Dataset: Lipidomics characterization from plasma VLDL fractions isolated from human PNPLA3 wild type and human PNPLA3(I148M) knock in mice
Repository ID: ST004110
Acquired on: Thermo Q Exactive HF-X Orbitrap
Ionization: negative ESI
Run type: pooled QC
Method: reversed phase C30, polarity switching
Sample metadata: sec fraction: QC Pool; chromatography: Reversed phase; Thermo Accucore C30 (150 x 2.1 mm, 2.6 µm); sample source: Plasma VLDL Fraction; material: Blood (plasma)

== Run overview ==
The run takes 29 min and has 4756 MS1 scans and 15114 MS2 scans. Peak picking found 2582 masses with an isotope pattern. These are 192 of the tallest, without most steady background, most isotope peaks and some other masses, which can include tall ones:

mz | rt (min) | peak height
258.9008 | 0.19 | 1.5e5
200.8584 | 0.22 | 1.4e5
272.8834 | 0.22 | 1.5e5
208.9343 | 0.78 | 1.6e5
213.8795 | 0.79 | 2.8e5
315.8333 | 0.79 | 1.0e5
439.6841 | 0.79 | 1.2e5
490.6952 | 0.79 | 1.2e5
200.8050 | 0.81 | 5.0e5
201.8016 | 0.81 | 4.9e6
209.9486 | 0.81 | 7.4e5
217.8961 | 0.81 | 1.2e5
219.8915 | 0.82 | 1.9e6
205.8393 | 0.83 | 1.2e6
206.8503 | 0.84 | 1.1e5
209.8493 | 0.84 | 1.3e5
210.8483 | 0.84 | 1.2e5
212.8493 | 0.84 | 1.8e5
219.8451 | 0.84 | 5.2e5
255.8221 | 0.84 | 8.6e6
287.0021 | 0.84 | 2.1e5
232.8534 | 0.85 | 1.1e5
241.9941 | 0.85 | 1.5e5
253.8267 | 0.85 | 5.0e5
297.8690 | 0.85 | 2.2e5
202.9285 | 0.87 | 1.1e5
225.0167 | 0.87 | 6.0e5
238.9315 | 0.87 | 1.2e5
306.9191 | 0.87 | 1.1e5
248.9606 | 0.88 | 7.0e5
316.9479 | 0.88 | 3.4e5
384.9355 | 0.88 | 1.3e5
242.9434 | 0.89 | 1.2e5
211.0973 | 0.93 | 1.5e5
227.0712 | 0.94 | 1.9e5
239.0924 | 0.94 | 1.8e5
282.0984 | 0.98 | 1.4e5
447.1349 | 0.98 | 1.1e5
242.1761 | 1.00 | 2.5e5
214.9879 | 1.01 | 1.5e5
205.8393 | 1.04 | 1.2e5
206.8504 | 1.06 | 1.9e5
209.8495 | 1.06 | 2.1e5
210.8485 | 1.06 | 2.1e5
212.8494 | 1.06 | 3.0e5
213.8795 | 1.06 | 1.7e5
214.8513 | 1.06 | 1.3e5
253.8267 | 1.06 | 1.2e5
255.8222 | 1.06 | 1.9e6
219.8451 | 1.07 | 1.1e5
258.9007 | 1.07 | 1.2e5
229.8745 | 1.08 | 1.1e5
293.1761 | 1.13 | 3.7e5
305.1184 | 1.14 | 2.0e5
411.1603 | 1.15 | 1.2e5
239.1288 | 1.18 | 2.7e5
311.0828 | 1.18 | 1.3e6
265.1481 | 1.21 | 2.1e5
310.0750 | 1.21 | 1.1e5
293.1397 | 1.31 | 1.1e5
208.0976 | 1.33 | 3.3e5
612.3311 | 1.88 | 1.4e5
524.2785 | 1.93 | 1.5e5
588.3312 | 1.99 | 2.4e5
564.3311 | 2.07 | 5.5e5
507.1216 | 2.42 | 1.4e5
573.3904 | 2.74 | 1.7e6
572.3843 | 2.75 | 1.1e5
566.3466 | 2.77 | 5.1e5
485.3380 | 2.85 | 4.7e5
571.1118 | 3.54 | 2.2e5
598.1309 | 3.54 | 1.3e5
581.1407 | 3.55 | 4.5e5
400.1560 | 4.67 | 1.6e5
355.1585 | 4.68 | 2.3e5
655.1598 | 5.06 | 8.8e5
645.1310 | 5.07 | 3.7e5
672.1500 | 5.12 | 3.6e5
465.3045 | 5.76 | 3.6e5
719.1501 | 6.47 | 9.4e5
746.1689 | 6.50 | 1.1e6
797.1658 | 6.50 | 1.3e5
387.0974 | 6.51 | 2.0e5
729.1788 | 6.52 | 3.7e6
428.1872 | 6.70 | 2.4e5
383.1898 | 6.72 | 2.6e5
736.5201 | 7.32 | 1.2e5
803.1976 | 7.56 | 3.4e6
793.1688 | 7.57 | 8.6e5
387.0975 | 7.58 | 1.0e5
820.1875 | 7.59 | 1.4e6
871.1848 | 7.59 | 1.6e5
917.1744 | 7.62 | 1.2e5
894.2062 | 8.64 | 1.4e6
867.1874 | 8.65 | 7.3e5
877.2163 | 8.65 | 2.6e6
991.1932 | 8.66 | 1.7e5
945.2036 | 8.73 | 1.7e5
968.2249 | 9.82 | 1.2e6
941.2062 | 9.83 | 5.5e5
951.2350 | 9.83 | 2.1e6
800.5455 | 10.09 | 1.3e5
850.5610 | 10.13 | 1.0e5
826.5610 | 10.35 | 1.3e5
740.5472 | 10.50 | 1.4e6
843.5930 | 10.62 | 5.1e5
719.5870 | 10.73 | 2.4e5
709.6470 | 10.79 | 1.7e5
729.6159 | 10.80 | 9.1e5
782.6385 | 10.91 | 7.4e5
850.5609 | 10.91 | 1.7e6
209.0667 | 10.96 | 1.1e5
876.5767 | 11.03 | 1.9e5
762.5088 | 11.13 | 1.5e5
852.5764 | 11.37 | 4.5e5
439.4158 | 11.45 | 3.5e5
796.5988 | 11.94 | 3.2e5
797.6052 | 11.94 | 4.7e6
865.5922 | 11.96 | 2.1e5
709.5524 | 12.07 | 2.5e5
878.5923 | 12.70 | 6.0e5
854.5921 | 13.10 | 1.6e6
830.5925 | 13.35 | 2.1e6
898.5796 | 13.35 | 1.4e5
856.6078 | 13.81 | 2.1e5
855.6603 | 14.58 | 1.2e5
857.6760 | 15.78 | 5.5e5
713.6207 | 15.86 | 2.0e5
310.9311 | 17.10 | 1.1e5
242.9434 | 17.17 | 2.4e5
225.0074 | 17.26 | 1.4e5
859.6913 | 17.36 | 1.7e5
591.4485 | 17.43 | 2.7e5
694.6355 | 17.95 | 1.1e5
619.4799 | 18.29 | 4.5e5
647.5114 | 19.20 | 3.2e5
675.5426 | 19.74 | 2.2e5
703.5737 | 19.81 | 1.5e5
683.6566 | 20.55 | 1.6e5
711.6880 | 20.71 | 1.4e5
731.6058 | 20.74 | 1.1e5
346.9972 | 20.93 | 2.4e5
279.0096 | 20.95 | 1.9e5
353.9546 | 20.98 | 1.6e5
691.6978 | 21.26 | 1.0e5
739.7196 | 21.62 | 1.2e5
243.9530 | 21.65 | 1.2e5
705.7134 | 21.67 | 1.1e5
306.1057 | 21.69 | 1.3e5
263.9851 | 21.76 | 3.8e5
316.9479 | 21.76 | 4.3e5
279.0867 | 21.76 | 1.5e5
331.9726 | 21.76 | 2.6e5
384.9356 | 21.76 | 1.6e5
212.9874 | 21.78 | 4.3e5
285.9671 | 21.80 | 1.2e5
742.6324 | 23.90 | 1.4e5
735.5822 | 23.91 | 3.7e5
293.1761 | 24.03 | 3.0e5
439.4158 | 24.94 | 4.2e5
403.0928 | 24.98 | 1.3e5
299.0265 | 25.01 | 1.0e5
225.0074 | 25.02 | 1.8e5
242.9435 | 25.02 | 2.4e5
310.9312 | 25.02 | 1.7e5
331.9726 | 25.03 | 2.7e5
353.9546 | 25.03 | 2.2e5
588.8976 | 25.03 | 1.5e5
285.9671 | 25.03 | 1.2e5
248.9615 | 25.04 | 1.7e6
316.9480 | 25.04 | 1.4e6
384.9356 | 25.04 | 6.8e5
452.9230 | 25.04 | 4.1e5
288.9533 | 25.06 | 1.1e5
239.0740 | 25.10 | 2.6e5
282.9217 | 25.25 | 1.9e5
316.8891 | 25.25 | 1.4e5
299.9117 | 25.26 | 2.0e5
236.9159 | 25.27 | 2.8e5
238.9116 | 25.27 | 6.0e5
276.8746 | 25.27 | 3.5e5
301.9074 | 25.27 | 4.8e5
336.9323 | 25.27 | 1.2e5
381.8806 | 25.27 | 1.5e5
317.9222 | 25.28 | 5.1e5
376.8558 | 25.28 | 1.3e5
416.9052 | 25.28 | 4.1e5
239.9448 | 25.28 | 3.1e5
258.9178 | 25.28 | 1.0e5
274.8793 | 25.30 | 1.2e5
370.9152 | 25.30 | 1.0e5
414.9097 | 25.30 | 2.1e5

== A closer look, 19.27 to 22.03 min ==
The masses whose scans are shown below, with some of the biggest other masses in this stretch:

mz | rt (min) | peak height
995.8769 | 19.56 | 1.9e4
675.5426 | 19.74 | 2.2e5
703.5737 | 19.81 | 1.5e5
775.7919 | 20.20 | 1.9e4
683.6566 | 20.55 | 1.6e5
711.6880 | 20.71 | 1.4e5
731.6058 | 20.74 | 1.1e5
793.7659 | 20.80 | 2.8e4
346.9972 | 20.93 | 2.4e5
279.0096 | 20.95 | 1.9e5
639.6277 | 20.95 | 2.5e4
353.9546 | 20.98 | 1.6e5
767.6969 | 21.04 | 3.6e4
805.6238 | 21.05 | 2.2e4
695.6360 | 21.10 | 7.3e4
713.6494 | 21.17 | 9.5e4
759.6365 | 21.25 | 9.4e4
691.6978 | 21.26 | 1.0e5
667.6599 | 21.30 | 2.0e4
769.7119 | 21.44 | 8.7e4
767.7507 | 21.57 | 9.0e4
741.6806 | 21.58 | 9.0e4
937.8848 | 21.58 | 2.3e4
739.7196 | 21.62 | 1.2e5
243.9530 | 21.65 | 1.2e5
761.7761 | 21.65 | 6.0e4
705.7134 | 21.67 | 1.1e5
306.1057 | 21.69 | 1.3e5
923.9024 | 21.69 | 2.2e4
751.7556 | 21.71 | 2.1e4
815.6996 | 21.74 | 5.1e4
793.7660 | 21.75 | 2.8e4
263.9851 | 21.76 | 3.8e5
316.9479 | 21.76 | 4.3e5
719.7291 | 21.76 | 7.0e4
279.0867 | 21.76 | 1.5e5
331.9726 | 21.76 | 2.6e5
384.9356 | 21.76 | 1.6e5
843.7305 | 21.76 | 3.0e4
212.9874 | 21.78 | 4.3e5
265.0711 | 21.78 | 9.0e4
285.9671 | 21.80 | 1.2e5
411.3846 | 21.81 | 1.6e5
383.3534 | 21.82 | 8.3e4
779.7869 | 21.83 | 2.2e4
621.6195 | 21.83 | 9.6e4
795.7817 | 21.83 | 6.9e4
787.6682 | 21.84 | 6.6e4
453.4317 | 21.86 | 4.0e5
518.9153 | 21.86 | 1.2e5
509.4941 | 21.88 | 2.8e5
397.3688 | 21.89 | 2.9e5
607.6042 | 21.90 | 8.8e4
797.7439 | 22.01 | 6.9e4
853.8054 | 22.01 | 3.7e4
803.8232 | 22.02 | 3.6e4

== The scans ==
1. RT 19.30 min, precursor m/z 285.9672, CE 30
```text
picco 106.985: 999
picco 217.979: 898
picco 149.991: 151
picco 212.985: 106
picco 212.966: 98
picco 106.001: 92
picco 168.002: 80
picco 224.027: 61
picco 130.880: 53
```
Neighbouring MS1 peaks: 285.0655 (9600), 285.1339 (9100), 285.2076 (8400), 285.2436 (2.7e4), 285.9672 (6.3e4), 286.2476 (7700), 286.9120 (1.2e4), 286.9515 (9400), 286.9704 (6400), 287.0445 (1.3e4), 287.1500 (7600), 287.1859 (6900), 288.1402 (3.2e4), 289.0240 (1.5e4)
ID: Reads as inorganic or metal-containing ion. (p = 0.80)

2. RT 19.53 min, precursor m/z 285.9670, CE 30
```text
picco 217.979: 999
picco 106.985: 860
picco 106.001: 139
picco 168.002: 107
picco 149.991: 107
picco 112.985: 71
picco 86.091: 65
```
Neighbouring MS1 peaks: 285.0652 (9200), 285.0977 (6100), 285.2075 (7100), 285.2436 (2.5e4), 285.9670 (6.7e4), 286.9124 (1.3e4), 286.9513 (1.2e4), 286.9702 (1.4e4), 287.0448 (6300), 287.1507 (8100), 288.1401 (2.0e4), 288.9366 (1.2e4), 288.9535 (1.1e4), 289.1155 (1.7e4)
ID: Reads as inorganic or metal-containing ion. (p = 0.80)

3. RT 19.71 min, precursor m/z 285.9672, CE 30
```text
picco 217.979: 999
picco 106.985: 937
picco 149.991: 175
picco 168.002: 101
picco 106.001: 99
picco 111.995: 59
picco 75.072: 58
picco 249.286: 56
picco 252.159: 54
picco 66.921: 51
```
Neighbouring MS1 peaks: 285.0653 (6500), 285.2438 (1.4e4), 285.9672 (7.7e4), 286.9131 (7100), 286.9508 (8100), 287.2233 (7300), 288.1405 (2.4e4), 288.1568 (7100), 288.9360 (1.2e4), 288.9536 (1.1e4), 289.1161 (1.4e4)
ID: Reads as inorganic or metal-containing ion. (p = 0.80)

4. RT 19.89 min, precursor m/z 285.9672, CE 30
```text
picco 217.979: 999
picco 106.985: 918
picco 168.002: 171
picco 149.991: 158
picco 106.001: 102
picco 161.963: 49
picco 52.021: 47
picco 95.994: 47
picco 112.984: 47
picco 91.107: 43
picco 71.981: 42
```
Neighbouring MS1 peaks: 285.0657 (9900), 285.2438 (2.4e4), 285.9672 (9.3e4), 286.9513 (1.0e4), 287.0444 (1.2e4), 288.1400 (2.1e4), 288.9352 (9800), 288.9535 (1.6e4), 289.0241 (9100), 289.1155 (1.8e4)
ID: Reads as inorganic or metal-containing ion. (p = 0.80)

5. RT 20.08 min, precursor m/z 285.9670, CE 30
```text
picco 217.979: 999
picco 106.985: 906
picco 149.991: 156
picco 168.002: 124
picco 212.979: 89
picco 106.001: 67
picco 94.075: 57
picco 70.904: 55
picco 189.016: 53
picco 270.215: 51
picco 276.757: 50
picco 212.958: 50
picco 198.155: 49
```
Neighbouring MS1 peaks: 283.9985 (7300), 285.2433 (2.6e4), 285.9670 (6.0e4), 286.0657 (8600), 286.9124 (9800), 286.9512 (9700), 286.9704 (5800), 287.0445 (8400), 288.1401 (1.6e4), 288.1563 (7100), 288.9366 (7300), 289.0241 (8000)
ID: Reads as inorganic or metal-containing ion. (p = 0.80)

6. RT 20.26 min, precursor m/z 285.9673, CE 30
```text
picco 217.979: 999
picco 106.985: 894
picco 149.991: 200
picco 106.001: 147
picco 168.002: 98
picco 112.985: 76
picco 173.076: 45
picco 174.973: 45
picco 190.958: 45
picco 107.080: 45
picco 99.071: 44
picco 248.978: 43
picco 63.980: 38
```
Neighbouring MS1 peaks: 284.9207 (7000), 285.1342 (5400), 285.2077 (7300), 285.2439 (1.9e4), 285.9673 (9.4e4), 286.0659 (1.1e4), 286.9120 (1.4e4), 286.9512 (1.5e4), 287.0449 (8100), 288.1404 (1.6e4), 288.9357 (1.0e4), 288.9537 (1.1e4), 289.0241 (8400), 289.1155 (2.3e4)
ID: Reads as inorganic or metal-containing ion. (p = 0.80)

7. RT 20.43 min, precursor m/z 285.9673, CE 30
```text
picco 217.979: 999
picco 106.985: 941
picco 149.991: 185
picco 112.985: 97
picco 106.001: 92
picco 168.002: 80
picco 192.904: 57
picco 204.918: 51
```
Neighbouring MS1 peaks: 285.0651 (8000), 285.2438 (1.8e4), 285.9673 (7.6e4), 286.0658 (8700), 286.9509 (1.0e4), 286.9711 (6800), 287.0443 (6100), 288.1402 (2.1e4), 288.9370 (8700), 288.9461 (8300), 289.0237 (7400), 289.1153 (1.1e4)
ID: Reads as inorganic or metal-containing ion. (p = 0.80)

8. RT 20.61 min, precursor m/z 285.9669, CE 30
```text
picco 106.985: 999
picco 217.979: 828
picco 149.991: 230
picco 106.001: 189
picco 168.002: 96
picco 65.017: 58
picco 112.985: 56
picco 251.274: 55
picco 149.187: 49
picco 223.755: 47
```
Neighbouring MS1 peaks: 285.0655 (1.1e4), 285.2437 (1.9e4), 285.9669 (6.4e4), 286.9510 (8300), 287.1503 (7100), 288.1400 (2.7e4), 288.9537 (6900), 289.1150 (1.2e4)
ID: Reads as inorganic or metal-containing ion. (p = 0.80)

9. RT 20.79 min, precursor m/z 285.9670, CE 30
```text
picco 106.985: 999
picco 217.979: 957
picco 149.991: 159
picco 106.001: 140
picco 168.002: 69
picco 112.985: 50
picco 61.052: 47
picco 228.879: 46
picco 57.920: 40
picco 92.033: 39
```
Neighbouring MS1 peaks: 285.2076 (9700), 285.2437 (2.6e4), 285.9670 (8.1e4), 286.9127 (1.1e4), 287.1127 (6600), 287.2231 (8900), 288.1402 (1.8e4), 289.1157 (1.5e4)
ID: Reads as inorganic or metal-containing ion. (p = 0.80)

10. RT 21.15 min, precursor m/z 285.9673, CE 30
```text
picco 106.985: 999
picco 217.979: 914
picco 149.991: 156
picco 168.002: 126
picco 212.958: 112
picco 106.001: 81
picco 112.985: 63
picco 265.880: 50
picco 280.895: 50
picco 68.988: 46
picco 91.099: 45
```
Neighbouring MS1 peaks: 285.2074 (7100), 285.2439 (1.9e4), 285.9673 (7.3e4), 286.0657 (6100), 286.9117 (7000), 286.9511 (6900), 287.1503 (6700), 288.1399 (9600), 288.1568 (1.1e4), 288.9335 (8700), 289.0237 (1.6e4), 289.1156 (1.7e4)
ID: Reads as inorganic or metal-containing ion. (p = 0.80)

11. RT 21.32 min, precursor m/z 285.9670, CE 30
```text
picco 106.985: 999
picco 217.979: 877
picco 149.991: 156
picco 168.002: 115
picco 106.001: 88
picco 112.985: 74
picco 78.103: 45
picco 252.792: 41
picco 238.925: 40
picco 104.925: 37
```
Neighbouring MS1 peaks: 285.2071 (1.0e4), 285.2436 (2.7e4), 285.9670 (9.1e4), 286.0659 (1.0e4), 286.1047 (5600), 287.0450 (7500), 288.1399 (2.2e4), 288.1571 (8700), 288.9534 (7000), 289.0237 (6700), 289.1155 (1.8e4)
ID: Reads as inorganic or metal-containing ion. (p = 0.80)

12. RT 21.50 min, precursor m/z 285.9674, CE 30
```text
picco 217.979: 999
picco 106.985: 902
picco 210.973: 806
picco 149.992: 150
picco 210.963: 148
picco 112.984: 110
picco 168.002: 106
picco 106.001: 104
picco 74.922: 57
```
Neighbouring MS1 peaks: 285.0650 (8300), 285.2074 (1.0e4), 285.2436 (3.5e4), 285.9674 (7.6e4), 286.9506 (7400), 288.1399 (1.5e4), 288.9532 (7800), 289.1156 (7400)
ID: Reads as inorganic or metal-containing ion. (p = 0.80)

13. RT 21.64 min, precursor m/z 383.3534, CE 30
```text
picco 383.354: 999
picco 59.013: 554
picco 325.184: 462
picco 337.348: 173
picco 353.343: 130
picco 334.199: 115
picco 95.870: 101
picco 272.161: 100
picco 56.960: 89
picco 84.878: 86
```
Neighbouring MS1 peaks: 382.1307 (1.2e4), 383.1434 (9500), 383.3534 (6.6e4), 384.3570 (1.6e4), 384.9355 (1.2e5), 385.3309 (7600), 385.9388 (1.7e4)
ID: Ion formula C24H47O3-; adduct and structure open.

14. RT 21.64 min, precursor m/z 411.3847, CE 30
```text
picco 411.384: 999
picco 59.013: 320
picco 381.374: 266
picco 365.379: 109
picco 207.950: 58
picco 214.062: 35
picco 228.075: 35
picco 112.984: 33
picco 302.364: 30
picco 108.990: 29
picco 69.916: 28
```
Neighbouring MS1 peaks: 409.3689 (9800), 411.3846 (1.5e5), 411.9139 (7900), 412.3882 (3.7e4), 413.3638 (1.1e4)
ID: Ion formula C26H51O3-; adduct and structure open. (p = 0.99).
Assigned peaks:
  59.013 C2H3O2-
  365.379 C25H49O- (loss of CH2O2)
  381.374 C25H49O2- (loss of CH2O)
  411.384 precursor

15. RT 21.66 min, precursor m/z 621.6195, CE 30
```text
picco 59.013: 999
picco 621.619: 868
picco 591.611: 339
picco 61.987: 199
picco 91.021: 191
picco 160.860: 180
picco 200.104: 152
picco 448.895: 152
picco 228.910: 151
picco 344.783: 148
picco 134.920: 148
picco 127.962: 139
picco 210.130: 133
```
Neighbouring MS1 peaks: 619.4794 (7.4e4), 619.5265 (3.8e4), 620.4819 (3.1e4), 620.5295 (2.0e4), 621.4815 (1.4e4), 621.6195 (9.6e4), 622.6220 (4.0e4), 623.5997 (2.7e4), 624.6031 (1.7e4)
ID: Reads as inorganic or metal-containing ion. (p = 0.65)

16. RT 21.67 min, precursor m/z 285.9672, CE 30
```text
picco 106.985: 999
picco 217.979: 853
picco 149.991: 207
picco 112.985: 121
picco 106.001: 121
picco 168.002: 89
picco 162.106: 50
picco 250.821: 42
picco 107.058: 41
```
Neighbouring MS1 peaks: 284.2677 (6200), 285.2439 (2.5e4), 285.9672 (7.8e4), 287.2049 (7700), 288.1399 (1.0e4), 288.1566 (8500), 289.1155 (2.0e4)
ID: Reads as inorganic or metal-containing ion. (p = 0.80)

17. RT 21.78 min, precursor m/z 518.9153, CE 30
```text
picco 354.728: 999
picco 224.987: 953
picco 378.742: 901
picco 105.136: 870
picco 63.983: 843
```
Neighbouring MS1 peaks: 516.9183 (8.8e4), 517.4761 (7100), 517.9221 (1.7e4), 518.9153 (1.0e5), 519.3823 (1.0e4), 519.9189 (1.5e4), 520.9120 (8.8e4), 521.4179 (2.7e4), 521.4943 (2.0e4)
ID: Reads as inorganic or metal-containing ion. (p = 0.65)

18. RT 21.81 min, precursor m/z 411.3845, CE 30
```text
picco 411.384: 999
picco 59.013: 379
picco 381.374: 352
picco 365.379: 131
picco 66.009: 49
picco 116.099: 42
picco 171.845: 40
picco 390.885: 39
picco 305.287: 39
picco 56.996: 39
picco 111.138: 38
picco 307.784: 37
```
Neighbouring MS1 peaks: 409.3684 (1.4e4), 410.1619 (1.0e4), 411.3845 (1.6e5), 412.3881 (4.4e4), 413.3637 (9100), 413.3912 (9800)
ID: Neutral losses: CH2O to 381.374, CH2O2 to 365.379.

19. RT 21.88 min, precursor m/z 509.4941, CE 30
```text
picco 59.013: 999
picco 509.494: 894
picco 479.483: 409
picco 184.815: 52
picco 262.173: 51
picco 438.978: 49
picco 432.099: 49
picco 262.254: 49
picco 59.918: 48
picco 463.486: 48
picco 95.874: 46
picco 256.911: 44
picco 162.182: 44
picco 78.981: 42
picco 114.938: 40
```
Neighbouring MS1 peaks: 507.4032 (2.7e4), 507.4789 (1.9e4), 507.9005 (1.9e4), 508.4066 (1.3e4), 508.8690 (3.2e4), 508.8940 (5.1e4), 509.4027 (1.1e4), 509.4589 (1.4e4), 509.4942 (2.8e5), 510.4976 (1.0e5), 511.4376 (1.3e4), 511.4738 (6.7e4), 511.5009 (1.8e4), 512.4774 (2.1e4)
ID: Best ion formula, uncertain: C33H65O3-. (p = 0.79).
Assigned peaks:
  59.013 C2H3O2-
  479.483 C32H63O2- (loss of CH2O)
  509.494 precursor

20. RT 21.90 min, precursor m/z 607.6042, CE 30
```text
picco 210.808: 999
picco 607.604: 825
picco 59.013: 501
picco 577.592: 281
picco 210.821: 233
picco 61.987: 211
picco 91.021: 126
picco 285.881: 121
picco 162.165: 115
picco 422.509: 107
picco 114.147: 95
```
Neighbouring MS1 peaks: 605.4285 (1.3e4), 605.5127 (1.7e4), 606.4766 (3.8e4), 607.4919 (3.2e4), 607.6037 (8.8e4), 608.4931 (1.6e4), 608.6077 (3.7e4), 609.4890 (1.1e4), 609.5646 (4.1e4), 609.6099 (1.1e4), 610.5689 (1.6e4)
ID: Reads as inorganic or metal-containing ion. (p = 0.80)

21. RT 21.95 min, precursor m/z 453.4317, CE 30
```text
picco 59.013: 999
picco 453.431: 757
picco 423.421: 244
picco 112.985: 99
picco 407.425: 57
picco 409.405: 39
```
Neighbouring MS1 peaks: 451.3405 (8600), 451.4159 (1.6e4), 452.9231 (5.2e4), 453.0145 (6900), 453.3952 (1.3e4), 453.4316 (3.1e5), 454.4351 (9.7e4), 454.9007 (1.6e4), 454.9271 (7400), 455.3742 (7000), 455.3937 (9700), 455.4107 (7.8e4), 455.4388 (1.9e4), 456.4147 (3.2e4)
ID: Ion formula C29H57O3-; adduct and structure open.

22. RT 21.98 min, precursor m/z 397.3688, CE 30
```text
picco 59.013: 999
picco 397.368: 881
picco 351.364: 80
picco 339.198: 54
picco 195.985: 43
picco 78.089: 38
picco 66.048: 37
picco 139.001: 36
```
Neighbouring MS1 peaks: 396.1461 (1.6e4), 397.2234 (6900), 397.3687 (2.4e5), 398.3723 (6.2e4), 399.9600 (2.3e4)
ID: Ion formula C25H49O3-; adduct and structure open. (p = 1.00).
Assigned peaks:
  59.013 C2H3O2-
  397.368 precursor

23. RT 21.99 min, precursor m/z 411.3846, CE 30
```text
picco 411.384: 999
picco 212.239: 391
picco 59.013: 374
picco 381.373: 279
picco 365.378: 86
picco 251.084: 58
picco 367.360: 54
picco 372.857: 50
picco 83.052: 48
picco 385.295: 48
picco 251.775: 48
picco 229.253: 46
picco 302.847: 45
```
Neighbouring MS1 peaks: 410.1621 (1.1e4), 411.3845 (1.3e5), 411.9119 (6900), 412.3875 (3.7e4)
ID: Neutral losses: CH2O to 381.373, CH2O2 to 365.378.

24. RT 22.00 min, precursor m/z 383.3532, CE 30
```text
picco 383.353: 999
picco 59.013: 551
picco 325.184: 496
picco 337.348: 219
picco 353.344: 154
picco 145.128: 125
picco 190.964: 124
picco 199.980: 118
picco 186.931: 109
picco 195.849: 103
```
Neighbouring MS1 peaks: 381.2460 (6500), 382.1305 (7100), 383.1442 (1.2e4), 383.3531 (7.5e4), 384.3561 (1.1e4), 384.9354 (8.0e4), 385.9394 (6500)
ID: Ion formula C24H47O3-; adduct and structure open.

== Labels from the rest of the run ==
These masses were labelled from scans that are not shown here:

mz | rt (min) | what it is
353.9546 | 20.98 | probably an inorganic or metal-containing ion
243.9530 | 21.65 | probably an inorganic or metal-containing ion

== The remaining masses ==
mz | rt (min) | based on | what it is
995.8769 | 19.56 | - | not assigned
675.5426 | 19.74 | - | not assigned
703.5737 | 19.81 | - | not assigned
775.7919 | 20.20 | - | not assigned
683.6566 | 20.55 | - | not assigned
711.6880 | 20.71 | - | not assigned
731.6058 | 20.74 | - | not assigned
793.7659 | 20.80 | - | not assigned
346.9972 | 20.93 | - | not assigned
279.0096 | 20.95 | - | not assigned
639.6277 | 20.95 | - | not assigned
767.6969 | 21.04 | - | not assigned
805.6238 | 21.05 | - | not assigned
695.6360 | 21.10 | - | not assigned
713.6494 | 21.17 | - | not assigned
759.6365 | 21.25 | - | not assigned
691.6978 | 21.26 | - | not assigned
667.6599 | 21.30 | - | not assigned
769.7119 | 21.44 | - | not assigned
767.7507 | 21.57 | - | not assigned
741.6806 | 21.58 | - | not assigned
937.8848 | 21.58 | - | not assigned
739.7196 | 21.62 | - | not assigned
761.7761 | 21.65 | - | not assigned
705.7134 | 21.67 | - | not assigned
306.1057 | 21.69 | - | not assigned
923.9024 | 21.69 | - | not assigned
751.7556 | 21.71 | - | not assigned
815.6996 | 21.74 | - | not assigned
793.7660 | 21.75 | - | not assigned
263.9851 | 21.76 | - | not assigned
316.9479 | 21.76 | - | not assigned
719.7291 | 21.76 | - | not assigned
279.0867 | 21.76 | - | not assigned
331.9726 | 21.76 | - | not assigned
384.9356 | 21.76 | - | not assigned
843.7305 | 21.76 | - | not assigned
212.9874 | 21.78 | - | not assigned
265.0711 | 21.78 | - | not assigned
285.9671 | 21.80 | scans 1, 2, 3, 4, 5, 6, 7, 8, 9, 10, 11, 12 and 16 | probably an inorganic or metal-containing ion
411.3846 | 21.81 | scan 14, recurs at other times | C26H51O3- (perhaps background, or a peak's tail)
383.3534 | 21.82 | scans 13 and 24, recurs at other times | probably C24H47O3- (perhaps background, or a peak's tail)
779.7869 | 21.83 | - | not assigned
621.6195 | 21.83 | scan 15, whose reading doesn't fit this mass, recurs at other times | not assigned (perhaps background, or a peak's tail)
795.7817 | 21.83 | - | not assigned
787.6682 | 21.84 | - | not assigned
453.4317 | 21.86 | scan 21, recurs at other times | probably C29H57O3- (perhaps background, or a peak's tail)
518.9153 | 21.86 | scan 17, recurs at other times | probably an inorganic or metal-containing ion (perhaps background, or a peak's tail)
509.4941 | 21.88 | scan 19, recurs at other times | tentatively C33H65O3- (perhaps background, or a peak's tail)
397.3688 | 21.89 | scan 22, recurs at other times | C25H49O3- (perhaps background, or a peak's tail)
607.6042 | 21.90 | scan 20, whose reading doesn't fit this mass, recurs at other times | not assigned (perhaps background, or a peak's tail)
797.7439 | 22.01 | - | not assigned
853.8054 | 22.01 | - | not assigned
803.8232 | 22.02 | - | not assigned